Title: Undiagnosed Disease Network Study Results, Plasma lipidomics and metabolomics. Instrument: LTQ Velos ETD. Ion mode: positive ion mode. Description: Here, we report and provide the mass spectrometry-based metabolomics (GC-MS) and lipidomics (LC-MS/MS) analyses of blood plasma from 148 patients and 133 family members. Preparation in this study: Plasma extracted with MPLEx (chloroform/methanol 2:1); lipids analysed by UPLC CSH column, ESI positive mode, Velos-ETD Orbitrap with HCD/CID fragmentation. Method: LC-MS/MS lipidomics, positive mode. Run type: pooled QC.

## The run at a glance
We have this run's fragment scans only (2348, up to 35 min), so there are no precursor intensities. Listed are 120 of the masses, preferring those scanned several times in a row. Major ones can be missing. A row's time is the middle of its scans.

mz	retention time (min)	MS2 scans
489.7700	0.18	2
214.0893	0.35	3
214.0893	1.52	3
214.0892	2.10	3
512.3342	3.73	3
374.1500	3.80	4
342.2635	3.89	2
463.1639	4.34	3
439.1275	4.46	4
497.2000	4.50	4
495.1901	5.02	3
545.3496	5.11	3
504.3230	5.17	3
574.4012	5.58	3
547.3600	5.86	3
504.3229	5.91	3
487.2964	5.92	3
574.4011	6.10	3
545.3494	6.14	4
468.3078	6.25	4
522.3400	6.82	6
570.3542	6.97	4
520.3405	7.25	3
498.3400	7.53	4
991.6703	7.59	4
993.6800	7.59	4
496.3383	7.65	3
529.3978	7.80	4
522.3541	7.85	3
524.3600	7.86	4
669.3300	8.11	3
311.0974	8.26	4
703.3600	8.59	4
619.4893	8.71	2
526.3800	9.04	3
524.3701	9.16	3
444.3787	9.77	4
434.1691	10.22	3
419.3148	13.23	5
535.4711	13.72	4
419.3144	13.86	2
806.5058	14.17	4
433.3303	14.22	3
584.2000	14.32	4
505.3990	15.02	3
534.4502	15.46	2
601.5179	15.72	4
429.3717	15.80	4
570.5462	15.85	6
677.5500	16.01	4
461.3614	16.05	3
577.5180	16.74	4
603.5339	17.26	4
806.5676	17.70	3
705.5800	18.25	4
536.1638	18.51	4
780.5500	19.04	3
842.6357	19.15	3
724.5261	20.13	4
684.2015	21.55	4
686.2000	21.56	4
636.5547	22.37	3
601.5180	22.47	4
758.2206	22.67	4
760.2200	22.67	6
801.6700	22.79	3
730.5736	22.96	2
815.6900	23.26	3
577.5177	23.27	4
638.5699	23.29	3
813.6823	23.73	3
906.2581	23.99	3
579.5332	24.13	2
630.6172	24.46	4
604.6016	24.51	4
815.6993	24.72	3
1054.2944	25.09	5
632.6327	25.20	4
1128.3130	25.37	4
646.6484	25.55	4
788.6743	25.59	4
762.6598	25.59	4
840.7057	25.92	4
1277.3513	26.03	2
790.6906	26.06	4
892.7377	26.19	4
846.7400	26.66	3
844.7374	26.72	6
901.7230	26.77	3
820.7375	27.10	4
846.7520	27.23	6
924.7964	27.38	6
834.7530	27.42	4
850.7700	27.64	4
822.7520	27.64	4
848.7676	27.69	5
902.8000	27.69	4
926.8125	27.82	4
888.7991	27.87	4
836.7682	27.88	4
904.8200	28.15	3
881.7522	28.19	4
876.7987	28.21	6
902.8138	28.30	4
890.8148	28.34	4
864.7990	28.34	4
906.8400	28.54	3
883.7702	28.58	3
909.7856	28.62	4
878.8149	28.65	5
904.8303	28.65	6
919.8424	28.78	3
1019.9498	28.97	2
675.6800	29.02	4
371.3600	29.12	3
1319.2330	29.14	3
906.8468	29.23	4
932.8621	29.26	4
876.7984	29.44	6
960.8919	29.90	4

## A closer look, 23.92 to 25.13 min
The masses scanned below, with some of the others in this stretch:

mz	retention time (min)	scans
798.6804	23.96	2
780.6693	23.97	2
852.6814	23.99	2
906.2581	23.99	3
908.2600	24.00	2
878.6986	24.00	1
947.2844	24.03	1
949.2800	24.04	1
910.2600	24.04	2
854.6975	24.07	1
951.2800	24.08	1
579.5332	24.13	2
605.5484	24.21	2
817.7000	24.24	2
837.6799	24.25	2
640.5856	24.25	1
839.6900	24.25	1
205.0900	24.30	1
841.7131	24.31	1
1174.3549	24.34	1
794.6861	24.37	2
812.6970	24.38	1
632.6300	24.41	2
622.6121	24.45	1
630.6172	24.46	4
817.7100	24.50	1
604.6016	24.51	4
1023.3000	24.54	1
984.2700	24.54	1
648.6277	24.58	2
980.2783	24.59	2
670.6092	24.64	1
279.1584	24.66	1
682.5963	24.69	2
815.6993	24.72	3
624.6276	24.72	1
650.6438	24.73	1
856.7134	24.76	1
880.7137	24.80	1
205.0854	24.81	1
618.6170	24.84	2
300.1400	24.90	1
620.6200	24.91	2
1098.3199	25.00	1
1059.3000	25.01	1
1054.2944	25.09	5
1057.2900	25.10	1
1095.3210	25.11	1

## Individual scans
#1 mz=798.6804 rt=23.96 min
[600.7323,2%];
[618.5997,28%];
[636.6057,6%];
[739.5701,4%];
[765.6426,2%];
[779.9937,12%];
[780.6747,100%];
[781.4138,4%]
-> Composition C47H92NO8+; not identified further. A better scan would help confirm this.

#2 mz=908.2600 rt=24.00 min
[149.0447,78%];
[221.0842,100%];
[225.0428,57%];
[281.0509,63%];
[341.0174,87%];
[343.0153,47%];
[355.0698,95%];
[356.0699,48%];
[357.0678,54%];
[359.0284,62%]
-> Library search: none. No formula scored well. Small ions: 149.0447 C5H9O5+.

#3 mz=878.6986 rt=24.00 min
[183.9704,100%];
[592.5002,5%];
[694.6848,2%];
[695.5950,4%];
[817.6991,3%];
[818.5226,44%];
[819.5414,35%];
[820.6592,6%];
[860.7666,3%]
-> Tentative composition C52H97NO7P+. A better scan would help confirm this. Much of the strong signal is not assigned to this ion.

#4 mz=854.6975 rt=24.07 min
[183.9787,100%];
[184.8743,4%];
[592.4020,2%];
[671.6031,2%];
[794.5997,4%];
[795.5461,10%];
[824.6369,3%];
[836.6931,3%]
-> Tentative composition C50H97NO7P+. A better scan would help confirm this. Estimated probability 0.72.

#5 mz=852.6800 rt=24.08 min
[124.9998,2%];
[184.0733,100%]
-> Probably PC O-42:4, C50H94NO7P, as [M+H]+. Estimated probability 0.82.
Fragment ions:
184.0733 = C5H15NO4P+

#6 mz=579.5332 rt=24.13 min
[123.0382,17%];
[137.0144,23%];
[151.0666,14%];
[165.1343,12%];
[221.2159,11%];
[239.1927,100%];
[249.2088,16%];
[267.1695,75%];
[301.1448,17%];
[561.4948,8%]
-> Composition C37H71O4+; not identified further. A better scan would help confirm this.

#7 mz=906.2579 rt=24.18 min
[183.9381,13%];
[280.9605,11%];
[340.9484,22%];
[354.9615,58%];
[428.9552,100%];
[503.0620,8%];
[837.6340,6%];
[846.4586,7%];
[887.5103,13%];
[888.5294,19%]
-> Reads as siloxane background ion. A better scan would help confirm this. Estimated probability 0.93.

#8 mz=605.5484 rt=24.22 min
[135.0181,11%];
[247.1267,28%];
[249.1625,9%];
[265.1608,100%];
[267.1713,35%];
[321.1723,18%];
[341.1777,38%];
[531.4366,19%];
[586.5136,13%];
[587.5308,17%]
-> Composition C39H73O4+; not identified further. A better scan would help confirm this.

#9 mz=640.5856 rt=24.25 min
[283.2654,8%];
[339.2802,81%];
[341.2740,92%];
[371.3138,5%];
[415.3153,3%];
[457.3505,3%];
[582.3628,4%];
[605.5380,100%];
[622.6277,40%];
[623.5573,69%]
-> Tentative composition C39H78NO5+. A better scan would help confirm this.

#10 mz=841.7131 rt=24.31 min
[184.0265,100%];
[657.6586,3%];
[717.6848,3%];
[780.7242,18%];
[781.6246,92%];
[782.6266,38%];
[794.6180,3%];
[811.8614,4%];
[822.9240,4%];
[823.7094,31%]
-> Composition C49H98N2O6P+; not identified further. A better scan would help confirm this.

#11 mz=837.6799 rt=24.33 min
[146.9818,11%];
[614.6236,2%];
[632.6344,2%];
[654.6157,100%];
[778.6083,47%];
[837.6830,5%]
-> Probably SM 42:1;O2, C47H95N2O6P, as [M+Na]+. Estimated probability 0.83.
Fragment ions:
146.9818 = C2H5NaO4P+
778.6083 = C44H86NNaO6P+ (C3H9N lost)
837.6830 = C47H95N2NaO6P+ precursor

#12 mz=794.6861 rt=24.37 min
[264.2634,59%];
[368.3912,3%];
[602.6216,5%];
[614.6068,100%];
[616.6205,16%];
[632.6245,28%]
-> Probably HexCer 42:1;O2, C48H93NO8, as [M+H-H2O]+. A better scan would help confirm this. Estimated probability 0.85.
Fragment ions:
602.6216 = C41H80NO+
614.6068 = C38H80NO4+
632.6245 = C46H80+•

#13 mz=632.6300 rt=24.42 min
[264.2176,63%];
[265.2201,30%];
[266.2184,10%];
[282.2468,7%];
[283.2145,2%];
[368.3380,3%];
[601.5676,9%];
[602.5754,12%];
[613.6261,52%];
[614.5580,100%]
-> Composition C42H82NO2+; not identified further. A better scan would help confirm this. Much of the strong signal is not assigned to this ion.

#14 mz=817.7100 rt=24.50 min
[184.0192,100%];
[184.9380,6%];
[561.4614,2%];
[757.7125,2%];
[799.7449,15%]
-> Tentative composition C47H98N2O6P+. A better scan would help confirm this.

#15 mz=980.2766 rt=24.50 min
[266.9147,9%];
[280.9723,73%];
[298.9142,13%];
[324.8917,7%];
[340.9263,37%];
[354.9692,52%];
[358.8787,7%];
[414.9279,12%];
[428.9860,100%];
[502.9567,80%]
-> Reads as siloxane background ion. A better scan would help confirm this. Estimated probability 0.93.

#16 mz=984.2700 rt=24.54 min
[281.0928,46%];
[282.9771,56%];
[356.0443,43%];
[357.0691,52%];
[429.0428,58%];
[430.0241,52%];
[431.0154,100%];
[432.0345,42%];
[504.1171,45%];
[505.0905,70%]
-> Reads as siloxane background ion. A better scan would help confirm this. Estimated probability 0.85.

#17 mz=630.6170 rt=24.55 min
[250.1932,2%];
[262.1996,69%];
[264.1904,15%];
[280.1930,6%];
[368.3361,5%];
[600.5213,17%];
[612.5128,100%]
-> Composition C42H80NO2+; not identified further. A better scan would help confirm this. Much of the strong signal is not assigned to this ion.

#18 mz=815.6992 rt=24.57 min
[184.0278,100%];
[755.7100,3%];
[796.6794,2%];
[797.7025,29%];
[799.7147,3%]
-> A weak lead: SM 42:1;O2, C47H95N2O6P, [M+H]+. A better scan would help confirm this. Estimated probability 0.57.
Fragment ions:
184.0278 = C8H9O3P+•

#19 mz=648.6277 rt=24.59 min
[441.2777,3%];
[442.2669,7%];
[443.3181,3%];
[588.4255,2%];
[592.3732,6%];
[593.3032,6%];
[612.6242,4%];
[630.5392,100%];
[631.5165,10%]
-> Composition C42H82NO3+; not identified further. A better scan would help confirm this. Much of the strong signal is not assigned to this ion.

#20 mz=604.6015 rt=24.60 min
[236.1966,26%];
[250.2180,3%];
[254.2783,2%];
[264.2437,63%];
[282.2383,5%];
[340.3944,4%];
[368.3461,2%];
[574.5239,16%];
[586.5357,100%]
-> Composition C40H78NO2+; not identified further. A better scan would help confirm this. Much of the strong signal is not assigned to this ion.

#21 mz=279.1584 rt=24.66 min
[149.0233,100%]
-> Likely formula C16H22O4 ([M+H]+, ion C16H23O4+). Estimated probability 0.79. Likely class: Benzene and substituted derivatives.
Fragment ions:
149.0233 = C8H5O3+
Structure candidates for C16H22O4 [M+H]+, most likely first:
Dibutyl phthalate, CCCCOC(=O)c1ccccc1C(=O)OCCCC 0.27
Octyl hydrogen phthalate, CCCCCCCCOC(=O)c1ccccc1C(=O)O 0.07
Diisobutyl phthalate, CC(C)COC(=O)c1ccccc1C(=O)OCC(C)C 0.07
something else 0.59

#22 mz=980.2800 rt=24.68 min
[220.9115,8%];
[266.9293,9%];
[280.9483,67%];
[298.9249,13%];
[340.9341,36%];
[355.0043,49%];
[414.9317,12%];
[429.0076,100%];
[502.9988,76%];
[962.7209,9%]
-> Reads as siloxane background ion. A better scan would help confirm this. Estimated probability 0.89.

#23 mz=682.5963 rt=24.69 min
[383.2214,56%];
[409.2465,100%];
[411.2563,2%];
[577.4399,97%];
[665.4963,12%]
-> Composition C41H80NO6+; not identified further. A better scan would help confirm this. Much of the strong signal is not assigned to this ion.

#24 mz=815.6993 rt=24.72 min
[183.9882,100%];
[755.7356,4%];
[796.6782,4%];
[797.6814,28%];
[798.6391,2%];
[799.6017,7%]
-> Tentative composition C47H96N2O6P+. A better scan would help confirm this.

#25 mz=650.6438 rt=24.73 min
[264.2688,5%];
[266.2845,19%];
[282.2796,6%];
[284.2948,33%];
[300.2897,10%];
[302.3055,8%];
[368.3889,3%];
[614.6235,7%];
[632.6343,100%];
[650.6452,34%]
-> A weak lead: Cer 42:1;O2, C42H83NO3, [M+H]+. Estimated probability 0.67.
Fragment ions:
264.2688 = C18H34N+
266.2845 = C18H36N+
282.2796 = C18H36NO+
284.2948 = C18H38NO+
300.2897 = C18H38NO2+
302.3055 = C18H40NO2+
614.6235 = C42H80NO+ (2 H2O lost)
632.6343 = C42H82NO2+ (H2O lost)
650.6452 = C42H84NO3+ precursor

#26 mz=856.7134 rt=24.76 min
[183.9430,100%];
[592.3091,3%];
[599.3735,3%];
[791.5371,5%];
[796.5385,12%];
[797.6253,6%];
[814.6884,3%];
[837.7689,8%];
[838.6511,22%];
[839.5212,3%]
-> Composition C50H99NO7P+; not identified further. A better scan would help confirm this. Much of the strong signal is not assigned to this ion.

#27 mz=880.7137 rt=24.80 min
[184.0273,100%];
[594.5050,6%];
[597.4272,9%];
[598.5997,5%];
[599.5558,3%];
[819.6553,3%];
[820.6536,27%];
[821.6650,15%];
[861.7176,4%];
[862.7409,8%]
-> Probably PC O-44:4, C52H98NO7P, as [M+H]+. A better scan would help confirm this. Estimated probability 0.77.
Fragment ions:
184.0273 = C8H9O3P+•
597.4272 = C34H62O6P+
821.6650 = C49H92NO6P+•

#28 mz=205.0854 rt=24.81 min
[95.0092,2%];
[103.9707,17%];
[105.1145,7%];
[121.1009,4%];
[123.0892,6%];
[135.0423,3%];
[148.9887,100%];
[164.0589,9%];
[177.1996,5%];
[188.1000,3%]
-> Tentative composition C12H13O3+. A better scan would help confirm this. Much of the strong signal is not assigned to this ion.

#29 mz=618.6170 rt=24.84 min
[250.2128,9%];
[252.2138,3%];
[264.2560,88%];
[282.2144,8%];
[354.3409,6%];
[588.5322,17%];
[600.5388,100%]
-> Composition C41H80NO2+; not identified further. A better scan would help confirm this. Much of the strong signal is not assigned to this ion.

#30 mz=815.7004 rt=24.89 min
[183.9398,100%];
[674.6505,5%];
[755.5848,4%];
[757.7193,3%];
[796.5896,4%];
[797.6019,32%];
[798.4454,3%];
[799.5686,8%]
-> Tentative composition C47H96N2O6P+. A better scan would help confirm this. Much of the strong signal is not assigned to this ion.

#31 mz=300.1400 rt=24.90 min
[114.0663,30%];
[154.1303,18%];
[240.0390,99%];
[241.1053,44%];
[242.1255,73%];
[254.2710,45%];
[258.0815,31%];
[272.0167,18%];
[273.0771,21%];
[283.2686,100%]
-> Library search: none. No formula scored well.

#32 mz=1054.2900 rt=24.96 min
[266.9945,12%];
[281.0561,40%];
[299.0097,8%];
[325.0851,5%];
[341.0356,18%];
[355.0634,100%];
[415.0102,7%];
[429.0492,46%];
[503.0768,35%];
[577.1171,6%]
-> Reads as siloxane background ion. A better scan would help confirm this. Estimated probability 0.93.

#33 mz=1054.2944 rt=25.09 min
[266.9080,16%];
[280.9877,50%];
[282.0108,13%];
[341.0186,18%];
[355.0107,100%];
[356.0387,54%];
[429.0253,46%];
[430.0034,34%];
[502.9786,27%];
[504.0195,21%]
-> Reads as siloxane background ion. A better scan would help confirm this. Estimated probability 0.93.

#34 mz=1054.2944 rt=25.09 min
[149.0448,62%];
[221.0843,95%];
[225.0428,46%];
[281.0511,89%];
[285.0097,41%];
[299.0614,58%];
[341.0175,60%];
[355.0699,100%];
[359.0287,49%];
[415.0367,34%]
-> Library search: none. No formula scored well.

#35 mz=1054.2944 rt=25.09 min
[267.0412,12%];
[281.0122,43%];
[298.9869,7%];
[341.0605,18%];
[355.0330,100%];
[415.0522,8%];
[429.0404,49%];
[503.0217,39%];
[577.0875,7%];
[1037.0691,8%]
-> Reads as siloxane background ion. A better scan would help confirm this. Estimated probability 0.93.

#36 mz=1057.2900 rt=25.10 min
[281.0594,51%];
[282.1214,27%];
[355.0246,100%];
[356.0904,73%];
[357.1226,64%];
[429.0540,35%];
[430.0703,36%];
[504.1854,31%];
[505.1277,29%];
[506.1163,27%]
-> Reads as siloxane background ion. A better scan would help confirm this. Estimated probability 0.93.

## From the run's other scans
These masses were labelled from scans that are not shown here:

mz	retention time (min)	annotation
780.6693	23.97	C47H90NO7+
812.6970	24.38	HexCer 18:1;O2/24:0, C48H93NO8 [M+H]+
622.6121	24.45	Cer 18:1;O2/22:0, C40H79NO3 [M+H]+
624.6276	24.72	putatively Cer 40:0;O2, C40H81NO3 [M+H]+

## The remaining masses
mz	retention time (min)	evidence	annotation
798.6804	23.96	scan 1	probably C47H92NO8+
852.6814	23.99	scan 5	likely PC O-42:4, C50H94NO7P [M+H]+
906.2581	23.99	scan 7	probably a siloxane background ion
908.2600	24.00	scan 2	unlabelled
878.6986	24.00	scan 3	tentatively C52H97NO7P+ (the spectrum may be mixed)
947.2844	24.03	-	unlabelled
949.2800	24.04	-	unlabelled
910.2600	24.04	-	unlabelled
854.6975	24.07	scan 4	tentatively C50H97NO7P+
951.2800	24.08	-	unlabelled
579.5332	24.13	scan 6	probably C37H71O4+
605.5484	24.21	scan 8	probably C39H73O4+
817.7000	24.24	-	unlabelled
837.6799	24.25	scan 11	likely SM 42:1;O2, C47H95N2O6P [M+Na]+
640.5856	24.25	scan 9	tentatively C39H78NO5+
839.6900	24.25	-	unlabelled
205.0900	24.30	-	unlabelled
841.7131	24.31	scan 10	probably C49H98N2O6P+
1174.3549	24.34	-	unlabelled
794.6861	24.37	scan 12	likely HexCer 42:1;O2, C48H93NO8 [M+H-H2O]+
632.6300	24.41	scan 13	probably C42H82NO2+ (the spectrum may be mixed)
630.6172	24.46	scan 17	probably C42H80NO2+ (the spectrum may be mixed)
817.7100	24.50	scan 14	tentatively C47H98N2O6P+
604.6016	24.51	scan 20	probably C40H78NO2+ (the spectrum may be mixed)
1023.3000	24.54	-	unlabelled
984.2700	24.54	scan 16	probably a siloxane background ion
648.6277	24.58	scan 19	probably C42H82NO3+ (the spectrum may be mixed)
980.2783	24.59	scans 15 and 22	probably a siloxane background ion
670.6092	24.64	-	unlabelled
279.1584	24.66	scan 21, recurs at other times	probably C16H22O4 [M+H]+ (perhaps background, or a peak's tail)
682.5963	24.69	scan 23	probably C41H80NO6+ (the spectrum may be mixed)
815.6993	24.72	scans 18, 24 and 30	tentatively SM 42:1;O2, C47H95N2O6P [M+H]+
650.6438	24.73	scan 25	tentatively Cer 42:1;O2, C42H83NO3 [M+H]+
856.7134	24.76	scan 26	probably C50H99NO7P+ (the spectrum may be mixed)
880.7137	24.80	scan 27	likely PC O-44:4, C52H98NO7P [M+H]+
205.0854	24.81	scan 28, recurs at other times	tentatively C12H13O3+ (the spectrum may be mixed) (perhaps background, or a peak's tail)
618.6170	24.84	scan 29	probably C41H80NO2+ (the spectrum may be mixed)
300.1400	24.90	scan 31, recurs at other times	unlabelled (perhaps background, or a peak's tail)
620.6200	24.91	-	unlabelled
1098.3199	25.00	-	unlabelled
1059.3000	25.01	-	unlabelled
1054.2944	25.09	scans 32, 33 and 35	probably a siloxane background ion
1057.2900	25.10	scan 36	probably a siloxane background ion
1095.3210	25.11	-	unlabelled